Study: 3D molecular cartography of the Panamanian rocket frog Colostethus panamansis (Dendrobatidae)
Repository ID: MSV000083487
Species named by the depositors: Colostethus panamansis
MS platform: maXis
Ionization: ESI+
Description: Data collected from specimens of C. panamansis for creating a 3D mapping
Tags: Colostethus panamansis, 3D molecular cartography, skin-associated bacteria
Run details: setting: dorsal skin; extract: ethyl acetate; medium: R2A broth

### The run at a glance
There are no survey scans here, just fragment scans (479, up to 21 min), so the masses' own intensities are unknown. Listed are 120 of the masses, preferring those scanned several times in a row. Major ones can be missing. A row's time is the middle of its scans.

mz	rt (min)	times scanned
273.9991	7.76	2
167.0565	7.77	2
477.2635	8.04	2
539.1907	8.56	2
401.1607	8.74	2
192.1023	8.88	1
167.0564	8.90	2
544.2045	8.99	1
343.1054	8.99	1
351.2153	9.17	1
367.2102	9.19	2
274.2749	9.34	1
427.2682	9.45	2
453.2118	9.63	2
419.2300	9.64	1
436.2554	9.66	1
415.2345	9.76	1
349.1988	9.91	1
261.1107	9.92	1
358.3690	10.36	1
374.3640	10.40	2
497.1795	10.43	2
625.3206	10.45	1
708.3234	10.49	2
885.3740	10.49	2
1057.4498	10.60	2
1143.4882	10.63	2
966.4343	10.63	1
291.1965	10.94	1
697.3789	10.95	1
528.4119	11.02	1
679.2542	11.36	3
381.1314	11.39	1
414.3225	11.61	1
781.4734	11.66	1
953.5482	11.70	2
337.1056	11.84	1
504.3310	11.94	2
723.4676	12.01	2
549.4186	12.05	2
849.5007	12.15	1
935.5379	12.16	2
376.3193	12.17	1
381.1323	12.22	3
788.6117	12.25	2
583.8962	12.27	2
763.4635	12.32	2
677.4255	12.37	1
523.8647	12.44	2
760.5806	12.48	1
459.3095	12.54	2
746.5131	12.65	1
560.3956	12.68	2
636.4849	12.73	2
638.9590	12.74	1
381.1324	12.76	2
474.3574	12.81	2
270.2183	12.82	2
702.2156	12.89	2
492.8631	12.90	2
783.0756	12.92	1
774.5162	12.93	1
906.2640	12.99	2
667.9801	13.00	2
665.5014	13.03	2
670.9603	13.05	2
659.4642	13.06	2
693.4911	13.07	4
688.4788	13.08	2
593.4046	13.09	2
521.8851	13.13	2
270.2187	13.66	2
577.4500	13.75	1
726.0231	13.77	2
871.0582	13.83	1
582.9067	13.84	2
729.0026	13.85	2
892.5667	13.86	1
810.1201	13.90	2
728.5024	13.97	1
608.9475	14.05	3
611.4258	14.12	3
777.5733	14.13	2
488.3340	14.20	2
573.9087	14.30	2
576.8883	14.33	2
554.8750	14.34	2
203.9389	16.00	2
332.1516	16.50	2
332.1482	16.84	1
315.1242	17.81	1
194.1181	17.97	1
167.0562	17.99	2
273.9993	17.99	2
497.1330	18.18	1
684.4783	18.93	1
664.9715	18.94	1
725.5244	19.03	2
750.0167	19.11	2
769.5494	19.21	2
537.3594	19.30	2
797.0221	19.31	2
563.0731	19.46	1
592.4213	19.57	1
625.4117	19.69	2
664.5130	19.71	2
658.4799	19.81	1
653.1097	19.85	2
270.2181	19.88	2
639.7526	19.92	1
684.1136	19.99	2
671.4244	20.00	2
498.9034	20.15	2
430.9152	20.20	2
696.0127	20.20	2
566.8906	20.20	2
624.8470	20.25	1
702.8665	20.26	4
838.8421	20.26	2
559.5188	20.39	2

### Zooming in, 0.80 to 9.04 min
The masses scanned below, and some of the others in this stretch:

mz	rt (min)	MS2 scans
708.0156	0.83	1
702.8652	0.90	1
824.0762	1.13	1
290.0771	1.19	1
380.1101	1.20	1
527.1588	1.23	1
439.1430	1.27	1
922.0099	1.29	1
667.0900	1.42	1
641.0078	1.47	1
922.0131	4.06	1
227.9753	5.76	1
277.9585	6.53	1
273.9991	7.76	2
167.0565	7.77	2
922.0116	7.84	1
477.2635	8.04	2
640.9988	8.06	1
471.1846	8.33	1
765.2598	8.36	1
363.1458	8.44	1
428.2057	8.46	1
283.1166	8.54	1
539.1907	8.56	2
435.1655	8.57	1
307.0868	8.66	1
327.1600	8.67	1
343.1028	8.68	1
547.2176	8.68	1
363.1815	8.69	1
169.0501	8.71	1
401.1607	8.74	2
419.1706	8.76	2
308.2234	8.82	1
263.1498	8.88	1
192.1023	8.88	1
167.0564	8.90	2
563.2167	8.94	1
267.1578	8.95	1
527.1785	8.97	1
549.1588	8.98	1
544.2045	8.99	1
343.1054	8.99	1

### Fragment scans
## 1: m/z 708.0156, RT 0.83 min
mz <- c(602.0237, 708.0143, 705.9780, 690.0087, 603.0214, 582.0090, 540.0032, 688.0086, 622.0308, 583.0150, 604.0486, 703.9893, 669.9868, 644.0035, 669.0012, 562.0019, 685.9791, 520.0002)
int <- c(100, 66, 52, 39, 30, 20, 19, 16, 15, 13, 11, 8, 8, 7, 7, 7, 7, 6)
Losses from the precursor: H2O to 690.0087, HF to 688.0086. Formula: undetermined. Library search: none.

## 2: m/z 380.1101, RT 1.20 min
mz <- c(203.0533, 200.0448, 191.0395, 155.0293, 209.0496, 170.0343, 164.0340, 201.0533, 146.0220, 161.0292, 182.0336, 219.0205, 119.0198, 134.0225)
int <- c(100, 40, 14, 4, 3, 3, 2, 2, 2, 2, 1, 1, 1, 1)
Losses from the precursor: C6H12O6 to 200.0448. Tentative formulas, best first: C19H17F3NO4+ 0.45. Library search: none.

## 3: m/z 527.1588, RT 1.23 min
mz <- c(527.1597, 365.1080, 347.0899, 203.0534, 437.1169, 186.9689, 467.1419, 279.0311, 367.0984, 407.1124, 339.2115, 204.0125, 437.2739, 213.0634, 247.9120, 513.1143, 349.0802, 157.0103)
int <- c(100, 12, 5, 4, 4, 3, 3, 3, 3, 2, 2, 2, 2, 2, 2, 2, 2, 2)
C18H32NaO16+; most likely C18H32O16 as [M+Na]+. No structure assigned. (p = 0.83). Class: Organooxygen compounds.
Peak assignments:
  m/z 527.1597 precursor
  m/z 437.1169 C13H25O16+
  m/z 407.1124 C14H24NaO12+
  m/z 203.0534 C6H12NaO6+
  m/z 157.0103 C4H6NaO5+

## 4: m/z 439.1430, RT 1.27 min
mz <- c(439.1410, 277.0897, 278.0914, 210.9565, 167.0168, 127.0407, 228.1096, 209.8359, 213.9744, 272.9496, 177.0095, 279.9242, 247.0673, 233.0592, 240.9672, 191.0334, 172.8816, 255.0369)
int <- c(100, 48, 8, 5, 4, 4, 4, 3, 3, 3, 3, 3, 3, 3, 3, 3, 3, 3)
C15H28NaO13+; most likely C15H28O13 as [M+Na]+. No structure assigned. (p = 0.80). Class: Glycerolipids. A better scan would help confirm this.
Peak assignments:
  m/z 439.1410 precursor
  m/z 277.0897 C9H18NaO8+
  m/z 255.0369 C7H11O10+
  m/z 247.0673 C6H15O10+
  m/z 167.0168 C4H7O7+
  m/z 127.0407 C6H7O3+

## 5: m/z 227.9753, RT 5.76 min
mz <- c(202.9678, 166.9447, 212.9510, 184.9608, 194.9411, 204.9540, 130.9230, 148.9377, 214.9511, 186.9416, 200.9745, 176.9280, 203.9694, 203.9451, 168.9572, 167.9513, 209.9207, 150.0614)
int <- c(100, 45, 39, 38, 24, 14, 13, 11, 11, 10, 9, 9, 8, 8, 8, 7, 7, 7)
Likely inorganic or metal-containing ion. (p = 0.80)

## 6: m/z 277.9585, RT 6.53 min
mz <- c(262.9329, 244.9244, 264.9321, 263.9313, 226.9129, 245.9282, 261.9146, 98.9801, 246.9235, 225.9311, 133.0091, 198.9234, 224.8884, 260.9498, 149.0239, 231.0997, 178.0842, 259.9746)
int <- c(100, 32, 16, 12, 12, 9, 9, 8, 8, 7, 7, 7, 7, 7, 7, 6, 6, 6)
Likely inorganic or metal-containing ion. A better scan would help confirm this. (p = 0.70)

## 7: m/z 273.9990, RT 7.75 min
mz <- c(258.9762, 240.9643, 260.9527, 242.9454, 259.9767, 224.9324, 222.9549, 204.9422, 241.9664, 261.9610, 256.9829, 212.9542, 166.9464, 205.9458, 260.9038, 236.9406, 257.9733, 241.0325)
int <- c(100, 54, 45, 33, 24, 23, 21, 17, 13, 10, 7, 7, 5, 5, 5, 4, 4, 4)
Likely inorganic or metal-containing ion. (p = 0.80)

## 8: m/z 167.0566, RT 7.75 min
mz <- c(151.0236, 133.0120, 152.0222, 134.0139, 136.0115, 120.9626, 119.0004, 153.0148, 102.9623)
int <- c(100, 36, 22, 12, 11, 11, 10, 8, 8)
Ion formula probably C5H11O6+. A better scan would help confirm this. (p = 0.68).
Peak assignments:
  m/z 151.0236 C4H7O6+
  m/z 133.0120 C4H5O5+
Possible structures for C5H10O6 [M+H]+ (probability):
  0.22 Xylonic acid, O=C(O)C(O)C(O)C(O)CO
  0.03 Xylan,Birch, OC1OC(O)C(O)C(O)C1O
  0.75 not listed

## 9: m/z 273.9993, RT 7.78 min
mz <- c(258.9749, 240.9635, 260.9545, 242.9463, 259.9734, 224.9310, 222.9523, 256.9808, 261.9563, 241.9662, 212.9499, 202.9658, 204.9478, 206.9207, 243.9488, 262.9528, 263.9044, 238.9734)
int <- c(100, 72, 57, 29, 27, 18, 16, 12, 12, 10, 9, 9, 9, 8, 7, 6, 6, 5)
Likely inorganic or metal-containing ion. (p = 0.80)

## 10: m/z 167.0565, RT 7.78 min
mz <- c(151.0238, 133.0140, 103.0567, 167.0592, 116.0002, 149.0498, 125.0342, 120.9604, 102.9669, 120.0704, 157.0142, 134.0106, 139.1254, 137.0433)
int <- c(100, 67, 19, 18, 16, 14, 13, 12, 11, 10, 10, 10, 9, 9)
Ion formula probably C6H7N4O2+. (p = 0.52).
Peak assignments:
  m/z 151.0238 C5H3N4O2+
  m/z 125.0342 C5H5N2O2+

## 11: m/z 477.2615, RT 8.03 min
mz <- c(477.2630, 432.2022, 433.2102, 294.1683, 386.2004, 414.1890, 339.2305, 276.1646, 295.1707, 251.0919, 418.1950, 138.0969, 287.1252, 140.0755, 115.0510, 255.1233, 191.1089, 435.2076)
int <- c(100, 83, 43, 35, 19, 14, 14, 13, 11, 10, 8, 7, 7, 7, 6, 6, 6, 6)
Losses from the precursor: C2H7N to 432.2022, C3H9NO2 to 386.2004. Formula: undetermined. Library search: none.

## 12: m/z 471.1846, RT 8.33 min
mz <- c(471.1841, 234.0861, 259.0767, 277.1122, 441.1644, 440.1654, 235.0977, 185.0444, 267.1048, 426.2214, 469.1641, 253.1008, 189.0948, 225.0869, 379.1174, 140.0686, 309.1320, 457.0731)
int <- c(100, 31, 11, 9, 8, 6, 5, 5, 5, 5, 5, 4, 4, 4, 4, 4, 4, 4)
C20H32NaO11+; most likely C20H32O11 as [M+Na]+. No structure assigned. A better scan would help confirm this. (p = 0.91).
Peak assignments:
  m/z 471.1841 precursor
  m/z 379.1174 C13H24NaO11+
  m/z 309.1320 C14H22NaO6+
  m/z 267.1048 C10H19O8+
  m/z 235.0977 C13H15O4+
  m/z 185.0444 C8H9O5+
Possible structures for C20H32O11 [M+Na]+ (probability):
  0.15 COc1cc(CCCO)cc(OC)c1OC(CO)COC1OC(CO)C(O)C(O)C1O (in silico)
  0.08 COc1cc(OC(CO)COC2OC(CO)C(O)C(O)C2O)c(OC)cc1CCCO
  0.77 not listed

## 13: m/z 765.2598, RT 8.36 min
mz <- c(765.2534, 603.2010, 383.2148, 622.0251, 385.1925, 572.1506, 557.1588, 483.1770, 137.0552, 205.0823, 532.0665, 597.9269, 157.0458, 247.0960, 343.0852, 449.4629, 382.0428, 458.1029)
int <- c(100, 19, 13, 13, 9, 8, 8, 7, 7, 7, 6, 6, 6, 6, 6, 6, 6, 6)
Tentatively Eleutheroside E, COc1cc(C2OCC3C(c4cc(OC)c(OC5OC(CO)C(O)C(O)C5O)c(OC)c4)OCC23)cc(OC)c1OC1OC(CO)C(O)C(O)C1O or a related isomer (C34H46O18, [M+Na]+). (p = 0.55).
Peak assignments:
  m/z 765.2534 precursor
  m/z 603.2010 C28H36NaO13+
  m/z 557.1588 C26H30NaO12+
  m/z 383.2148 C22H32NaO4+
  m/z 205.0823 C10H14NaO3+
  m/z 157.0458 C5H10NaO4+
Possible structures for C34H46O18 [M+Na]+ (probability):
  0.34 Eleutheroside E, COc1cc(C2OCC3C(c4cc(OC)c(OC5OC(CO)C(O)C(O)C5O)c(OC)c4)OCC23)cc(OC)c1OC1OC(CO)C(O)C(O)C1O
  0.66 not listed

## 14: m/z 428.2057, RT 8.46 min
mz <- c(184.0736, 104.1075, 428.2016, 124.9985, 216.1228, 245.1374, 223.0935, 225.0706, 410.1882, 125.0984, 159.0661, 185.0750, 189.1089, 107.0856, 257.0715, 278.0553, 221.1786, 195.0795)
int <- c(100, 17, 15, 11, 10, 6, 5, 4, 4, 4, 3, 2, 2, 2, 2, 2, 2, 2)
Likely the lipid LPC 9:1;O2 (C17H34NO9P, [M+H]+). (p = 0.74).
Peak assignments:
  m/z 428.2016 precursor
  m/z 245.1374 C12H21O5+
  m/z 216.1228 C10H18NO4+
  m/z 124.9985 C2H6O4P+
  m/z 104.1075 C5H14NO+

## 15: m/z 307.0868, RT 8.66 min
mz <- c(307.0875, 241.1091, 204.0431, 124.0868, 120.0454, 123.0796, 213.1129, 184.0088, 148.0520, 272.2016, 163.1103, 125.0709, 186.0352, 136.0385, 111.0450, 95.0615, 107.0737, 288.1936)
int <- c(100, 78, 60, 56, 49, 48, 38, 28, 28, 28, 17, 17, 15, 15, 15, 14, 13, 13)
C13H15N4O3S+; most likely C13H14N4O3S as [M+H]+. No structure assigned. (p = 0.90). Class: Benzene and substituted derivatives.
Peak assignments:
  m/z 307.0875 precursor
  m/z 241.1091 C13H13N4O+
  m/z 213.1129 C12H13N4+
  m/z 204.0431 C6H10N3O3S+
  m/z 136.0385 C7H6NO2+
  m/z 125.0709 C6H9N2O+
  m/z 124.0868 C6H10N3+
  m/z 123.0796 C8H11O+
  m/z 120.0454 C7H6NO+
  m/z 111.0450 C6H7O2+
  m/z 95.0615 C5H7N2+
Possible structures for C13H14N4O3S [M+H]+ (probability):
  0.17 formylsulfamethin, Cc1cc(NS(=O)(=O)c2ccc(NC=O)cc2)nc(C)n1
  0.16 Cc1cc(C)nc(NS(=O)(=O)c2ccc(NC=O)cc2)n1
  0.08 C=Nc1ccc(S(=O)(=O)Nc2nc(C)cc(C)n2)cc1O (in silico)
  0.03 4-[(4,6-dimethylpyrimidin-2-yl)sulfamoyl]benzamide, Cc1cc(C)nc(NS(=O)(=O)c2ccc(C(N)=O)cc2)n1
  0.56 not listed

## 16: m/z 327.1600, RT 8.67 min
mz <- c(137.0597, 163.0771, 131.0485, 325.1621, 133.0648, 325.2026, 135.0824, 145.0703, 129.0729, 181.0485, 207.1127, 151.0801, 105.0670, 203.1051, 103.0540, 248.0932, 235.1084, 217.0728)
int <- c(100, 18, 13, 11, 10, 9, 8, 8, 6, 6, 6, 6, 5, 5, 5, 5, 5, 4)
C20H23O4+; most likely C20H22O4 as [M+H]+. No structure assigned. (p = 0.81).
Peak assignments:
  m/z 203.1051 C13H15O2+
  m/z 181.0485 C9H9O4+
  m/z 163.0771 C10H11O2+
  m/z 137.0597 C8H9O2+
  m/z 133.0648 C9H9O+
  m/z 131.0485 C9H7O+
  m/z 103.0540 C8H7+

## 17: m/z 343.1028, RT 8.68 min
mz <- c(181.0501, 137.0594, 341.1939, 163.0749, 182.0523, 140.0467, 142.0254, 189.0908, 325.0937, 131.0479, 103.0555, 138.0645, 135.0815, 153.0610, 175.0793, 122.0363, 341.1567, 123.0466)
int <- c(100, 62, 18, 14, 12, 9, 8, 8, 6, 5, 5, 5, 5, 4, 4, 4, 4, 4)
Tentatively COc1cc(C(=O)OCC2OC(O)C(O)C(O)C2O)cc(OC)c1O or a related isomer (C15H20O10, [M+H-H2O]+). (p = 0.51).
Peak assignments:
  m/z 325.0937 C15H17O8+
  m/z 189.0908 C12H13O2+
  m/z 181.0501 C9H9O4+
  m/z 163.0749 C10H11O2+
  m/z 137.0594 C8H9O2+
  m/z 135.0815 C9H11O+
  m/z 131.0479 C9H7O+
  m/z 103.0555 C8H7+
Possible structures for C15H20O10 [M+H-H2O]+ (probability):
  0.31 COc1cc(C(=O)OCC2OC(O)C(O)C(O)C2O)cc(OC)c1O
  0.09 Benzoic acid + 1O, 2MeO, O-Hex, COc1cc(C(=O)OC2OC(CO)C(O)C(O)C2O)cc(OC)c1O
  0.07 Glucosyringic acid, COc1cc(C(=O)O)cc(OC)c1OC1OC(CO)C(O)C(O)C1O
  0.03 COc1cc(C(=O)OC2C(O)OC(CO)C(O)C2O)cc(OC)c1O
  0.50 not listed

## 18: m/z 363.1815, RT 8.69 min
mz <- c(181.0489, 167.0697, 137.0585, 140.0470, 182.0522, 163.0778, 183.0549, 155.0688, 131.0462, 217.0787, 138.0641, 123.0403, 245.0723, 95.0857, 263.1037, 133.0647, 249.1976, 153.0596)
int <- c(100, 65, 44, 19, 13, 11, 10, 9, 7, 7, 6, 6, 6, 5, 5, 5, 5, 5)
Ion formula probably C20H27O6+. (p = 0.87).
Peak assignments:
  m/z 263.1037 C18H15O2+
  m/z 181.0489 C9H9O4+
  m/z 167.0697 C9H11O3+
  m/z 155.0688 C8H11O3+
  m/z 137.0585 C8H9O2+
  m/z 133.0647 C9H9O+
  m/z 95.0857 C7H11+
Possible structures for C20H26O6 [M+H]+ (probability):
  0.25 Secoisolariciresinol, COc1cc(CC(CO)C(CO)Cc2ccc(O)c(OC)c2)ccc1O
  0.04 Tetrahydrodehydrodiconiferyl alcohol, COc1cc(CC(CO)c2cc(CCCO)cc(OC)c2O)ccc1O
  0.71 not listed

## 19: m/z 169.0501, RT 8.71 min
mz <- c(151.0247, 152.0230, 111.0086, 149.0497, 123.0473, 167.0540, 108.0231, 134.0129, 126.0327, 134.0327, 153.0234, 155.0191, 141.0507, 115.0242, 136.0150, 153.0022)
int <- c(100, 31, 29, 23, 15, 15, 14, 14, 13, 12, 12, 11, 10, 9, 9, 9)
Losses from the precursor: NH3 to 152.0230, H2O + NH3 to 134.0129. Formula: undetermined. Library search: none.

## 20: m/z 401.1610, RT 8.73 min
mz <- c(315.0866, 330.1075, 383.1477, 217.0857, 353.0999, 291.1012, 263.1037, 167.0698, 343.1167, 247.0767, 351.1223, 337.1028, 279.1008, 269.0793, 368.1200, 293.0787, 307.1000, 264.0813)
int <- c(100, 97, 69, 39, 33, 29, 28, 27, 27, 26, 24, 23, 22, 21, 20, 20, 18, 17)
Tentatively syringaresinol, COc1cc(C2OCC3C(c4cc(OC)c(O)c(OC)c4)OCC23)cc(OC)c1O or a related isomer (C22H26O8, [M+H-H2O]+). (p = 0.62).
Peak assignments:
  m/z 383.1477 C22H23O6+
  m/z 353.0999 C20H17O6+
  m/z 351.1223 C21H19O5+
  m/z 343.1167 C19H19O6+
  m/z 315.0866 C17H15O6+
  m/z 307.1000 C19H15O4+
  m/z 291.1012 C19H15O3+
  m/z 279.1008 C18H15O3+
  m/z 269.0793 C16H13O4+
  m/z 263.1037 C18H15O2+
  m/z 217.0857 C13H13O3+
  m/z 167.0698 C9H11O3+
Possible structures for C22H26O8 [M+H-H2O]+ (probability):
  0.39 syringaresinol, COc1cc(C2OCC3C(c4cc(OC)c(O)c(OC)c4)OCC23)cc(OC)c1O
  0.61 not listed

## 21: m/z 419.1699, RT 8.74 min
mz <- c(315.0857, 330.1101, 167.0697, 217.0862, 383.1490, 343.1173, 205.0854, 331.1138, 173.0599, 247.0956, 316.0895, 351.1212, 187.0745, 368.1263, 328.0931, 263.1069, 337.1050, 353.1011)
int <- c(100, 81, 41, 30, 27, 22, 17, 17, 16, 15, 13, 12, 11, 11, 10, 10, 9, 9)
[M+H]+ of C22H26O8; probably syringaresinol, COc1cc(C2OCC3C(c4cc(OC)c(O)c(OC)c4)OCC23)cc(OC)c1O or a near isomer. (p = 0.78).
Peak assignments:
  m/z 383.1490 C22H23O6+
  m/z 353.1011 C20H17O6+
  m/z 351.1212 C21H19O5+
  m/z 343.1173 C19H19O6+
  m/z 337.1050 C20H17O5+
  m/z 315.0857 C17H15O6+
  m/z 247.0956 C14H15O4+
  m/z 217.0862 C13H13O3+
  m/z 205.0854 C12H13O3+
  m/z 187.0745 C12H11O2+
  m/z 173.0599 C11H9O2+
  m/z 167.0697 C9H11O3+
Possible structures for C22H26O8 [M+H]+ (probability):
  0.41 syringaresinol, COc1cc(C2OCC3C(c4cc(OC)c(O)c(OC)c4)OCC23)cc(OC)c1O
  0.59 not listed

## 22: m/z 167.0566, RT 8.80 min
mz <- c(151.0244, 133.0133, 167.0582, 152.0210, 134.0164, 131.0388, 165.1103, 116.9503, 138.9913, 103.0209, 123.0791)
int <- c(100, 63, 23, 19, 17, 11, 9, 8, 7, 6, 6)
Ion formula probably C5H11O6+. A better scan would help confirm this. (p = 0.78).
Peak assignments:
  m/z 151.0244 C4H7O6+
  m/z 133.0133 C4H5O5+
Possible structures for C5H10O6 [M+H]+ (probability):
  0.25 Xylonic acid, O=C(O)C(O)C(O)C(O)CO
  0.03 Xylan,Birch, OC1OC(O)C(O)C(O)C1O
  0.72 not listed

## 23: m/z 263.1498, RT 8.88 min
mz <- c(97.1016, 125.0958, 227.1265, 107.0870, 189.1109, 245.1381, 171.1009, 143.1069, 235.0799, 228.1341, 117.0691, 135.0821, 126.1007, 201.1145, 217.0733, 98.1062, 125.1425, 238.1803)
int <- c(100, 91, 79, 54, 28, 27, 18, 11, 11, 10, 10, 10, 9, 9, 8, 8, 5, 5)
Likely the lipid MG 9:1;O2 (C12H22O6, [M+H]+). (p = 0.73).
Peak assignments:
  m/z 245.1381 C12H21O5+
  m/z 227.1265 C12H19O4+
  m/z 201.1145 C10H17O4+
  m/z 189.1109 C9H17O4+
  m/z 171.1009 C9H15O3+
  m/z 143.1069 C8H15O2+
  m/z 135.0821 C9H11O+
  m/z 125.0958 C8H13O+
  m/z 117.0691 C9H9+
  m/z 107.0870 C8H11+
  m/z 97.1016 C7H13+

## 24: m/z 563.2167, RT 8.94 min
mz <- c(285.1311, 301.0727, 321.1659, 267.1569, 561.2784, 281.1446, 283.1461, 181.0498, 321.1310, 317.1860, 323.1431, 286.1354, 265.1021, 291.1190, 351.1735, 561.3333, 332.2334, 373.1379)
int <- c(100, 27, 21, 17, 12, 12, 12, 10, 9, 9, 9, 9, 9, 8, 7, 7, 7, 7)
Tentative formulas, best first: C26H35N4O8S+ 0.31. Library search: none.

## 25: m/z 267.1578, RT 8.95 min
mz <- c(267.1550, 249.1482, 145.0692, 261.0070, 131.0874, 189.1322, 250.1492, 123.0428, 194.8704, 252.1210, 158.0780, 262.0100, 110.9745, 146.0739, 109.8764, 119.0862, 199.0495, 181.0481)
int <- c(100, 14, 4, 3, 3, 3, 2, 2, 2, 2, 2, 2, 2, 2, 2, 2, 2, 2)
Losses from the precursor: H2O to 249.1482. Tentative formulas, best first: C15H23O4+ 0.80. If right, neutral C15H22O4, [M+H]+. Assuming C15H23O4+: assigned product ions: 249.1482 C15H21O3+, 181.0481 C9H9O4+, 131.0874 C10H11+, 123.0428 C7H7O2+, 119.0862 C9H11+. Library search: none.

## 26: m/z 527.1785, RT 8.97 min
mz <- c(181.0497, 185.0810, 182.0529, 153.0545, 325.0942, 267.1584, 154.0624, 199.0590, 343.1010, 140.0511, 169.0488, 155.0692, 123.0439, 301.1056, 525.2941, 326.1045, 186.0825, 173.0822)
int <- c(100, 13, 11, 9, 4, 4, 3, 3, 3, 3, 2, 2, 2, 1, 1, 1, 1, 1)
Tentatively COc1cc(C(=O)OCC2OC(Oc3cc(OC)c(OC)c(OC)c3)C(O)C(O)C2O)cc(OC)c1O or a related isomer (C24H30O13, [M+H]+). (p = 0.53). Class: Tannins.
Peak assignments:
  m/z 325.0942 C15H17O8+
  m/z 185.0810 C9H13O4+
  m/z 181.0497 C9H9O4+
  m/z 153.0545 C8H9O3+
Possible structures for C24H30O13 [M+H]+ (probability):
  0.12 COc1cc(C(=O)OCC2OC(Oc3cc(OC)c(OC)c(OC)c3)C(O)C(O)C2O)cc(OC)c1O
  0.04 COc1cc(OC)c(OC2OC(COC(=O)c3cc(OC)c(O)c(OC)c3)C(O)C(O)C2O)c(OC)c1 (in silico)
  0.84 not listed

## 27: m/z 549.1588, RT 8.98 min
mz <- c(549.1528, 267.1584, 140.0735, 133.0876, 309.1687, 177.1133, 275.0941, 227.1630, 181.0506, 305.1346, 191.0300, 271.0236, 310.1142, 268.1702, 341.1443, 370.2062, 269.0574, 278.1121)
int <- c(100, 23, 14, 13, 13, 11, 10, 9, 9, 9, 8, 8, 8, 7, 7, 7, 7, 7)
Appears at about the same time as scan 26, and together they fit one molecule, C24H30O13, as [M+H]+ there and [M+Na]+ here. So this ion is probably C24H30NaO13+.
Peak assignments:
  m/z 549.1528 precursor
  m/z 341.1443 C13H25O10+
  m/z 305.1346 C15H22NaO5+
  m/z 191.0300 C8H8NaO4+
  m/z 181.0506 C9H9O4+
  m/z 177.1133 C8H17O4+
  m/z 133.0876 C6H13O3+

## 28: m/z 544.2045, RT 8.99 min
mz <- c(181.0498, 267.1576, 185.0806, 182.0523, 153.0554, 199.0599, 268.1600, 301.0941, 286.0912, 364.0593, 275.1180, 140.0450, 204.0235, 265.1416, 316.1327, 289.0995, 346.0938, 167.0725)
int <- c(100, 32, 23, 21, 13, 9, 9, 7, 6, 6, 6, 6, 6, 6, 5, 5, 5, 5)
Elutes with scan 26, and together they fit one molecule, C24H30O13, as [M+H]+ there and [M+NH4]+ here. The ion is then C24H34NO13+.
Peak assignments:
  m/z 316.1327 C21H18NO2+
  m/z 301.0941 C13H17O8+
  m/z 289.0995 C23H13+
  m/z 286.0912 C12H16NO7+
  m/z 267.1576 C15H23O4+
  m/z 265.1416 C15H21O4+
  m/z 199.0599 C9H11O5+
  m/z 185.0806 C9H13O4+
  m/z 181.0498 C9H9O4+
  m/z 153.0554 C8H9O3+

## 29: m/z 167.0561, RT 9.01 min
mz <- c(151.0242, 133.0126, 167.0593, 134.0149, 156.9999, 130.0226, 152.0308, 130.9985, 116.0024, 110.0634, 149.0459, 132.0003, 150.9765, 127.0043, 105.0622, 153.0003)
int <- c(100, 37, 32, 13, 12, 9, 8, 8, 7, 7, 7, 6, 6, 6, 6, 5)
C5H11O6+; most likely C5H10O6 as [M+H]+. No structure assigned. A better scan would help confirm this. (p = 0.75).
Peak assignments:
  m/z 151.0242 C4H7O6+
  m/z 149.0459 C5H9O5+
  m/z 133.0126 C4H5O5+

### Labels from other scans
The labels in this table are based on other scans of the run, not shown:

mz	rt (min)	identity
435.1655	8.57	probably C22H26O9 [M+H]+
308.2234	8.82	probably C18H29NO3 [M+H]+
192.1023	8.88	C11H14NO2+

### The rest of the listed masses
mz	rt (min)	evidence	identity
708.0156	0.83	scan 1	unlabelled
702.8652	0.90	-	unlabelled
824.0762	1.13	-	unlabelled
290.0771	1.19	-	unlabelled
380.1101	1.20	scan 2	unlabelled
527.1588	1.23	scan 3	probably C18H32O16 [M+Na]+
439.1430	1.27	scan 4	probably C15H28O13 [M+Na]+
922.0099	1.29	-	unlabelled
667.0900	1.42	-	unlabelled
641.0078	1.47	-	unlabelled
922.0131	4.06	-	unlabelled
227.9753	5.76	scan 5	probably an inorganic or metal-containing ion
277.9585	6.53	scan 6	probably an inorganic or metal-containing ion
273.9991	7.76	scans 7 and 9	probably an inorganic or metal-containing ion
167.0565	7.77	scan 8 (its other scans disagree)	tentatively C5H11O6+
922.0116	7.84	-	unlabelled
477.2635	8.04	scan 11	unlabelled
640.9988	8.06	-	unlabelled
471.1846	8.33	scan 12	probably C20H32O11 [M+Na]+
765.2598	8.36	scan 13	tentatively Eleutheroside E or an isomer, C34H46O18 [M+Na]+
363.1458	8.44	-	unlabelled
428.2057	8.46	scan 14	likely LPC 9:1;O2, C17H34NO9P [M+H]+
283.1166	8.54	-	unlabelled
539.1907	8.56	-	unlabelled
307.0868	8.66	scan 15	probably C13H14N4O3S [M+H]+
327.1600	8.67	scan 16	probably C20H22O4 [M+H]+
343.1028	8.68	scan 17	tentatively COc1cc(C(=O)OCC2OC(O)C(O)C(O)C2O)cc(OC)c1O or an isomer, C15H20O10 [M+H-H2O]+
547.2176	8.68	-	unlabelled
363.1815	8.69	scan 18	tentatively C20H27O6+
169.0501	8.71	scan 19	unlabelled
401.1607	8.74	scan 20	tentatively syringaresinol or an isomer, C22H26O8 [M+H-H2O]+
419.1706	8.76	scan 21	likely syringaresinol or an isomer, C22H26O8 [M+H]+
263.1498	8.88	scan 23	likely MG 9:1;O2, C12H22O6 [M+H]+
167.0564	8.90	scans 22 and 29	probably C5H10O6 [M+H]+
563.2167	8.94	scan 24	unlabelled
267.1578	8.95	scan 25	unlabelled
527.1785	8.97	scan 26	tentatively COc1cc(C(=O)OCC2OC(Oc3cc(OC)c(OC)c(OC)c3)C(O)C(O)C2O)cc(OC)c1O or an isomer, C24H30O13 [M+H]+
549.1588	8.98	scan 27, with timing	probably [M+Na]+ of the molecule that gives 527.1785 (C24H30O13)
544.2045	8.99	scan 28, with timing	probably [M+NH4]+ of the molecule that gives 527.1785 (C24H30O13)
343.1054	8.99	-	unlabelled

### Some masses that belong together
- At 8.97 min, 3 masses probably come from one molecule, tentatively COc1cc(C(=O)OCC2OC(Oc3cc(OC)c(OC)c(OC)c3)C(O)C(O)C2O)cc(OC)c1O or an isomer (C24H30O13): 527.1785 [M+H]+, 549.1588 [M+Na]+ and 544.2045 [M+NH4]+.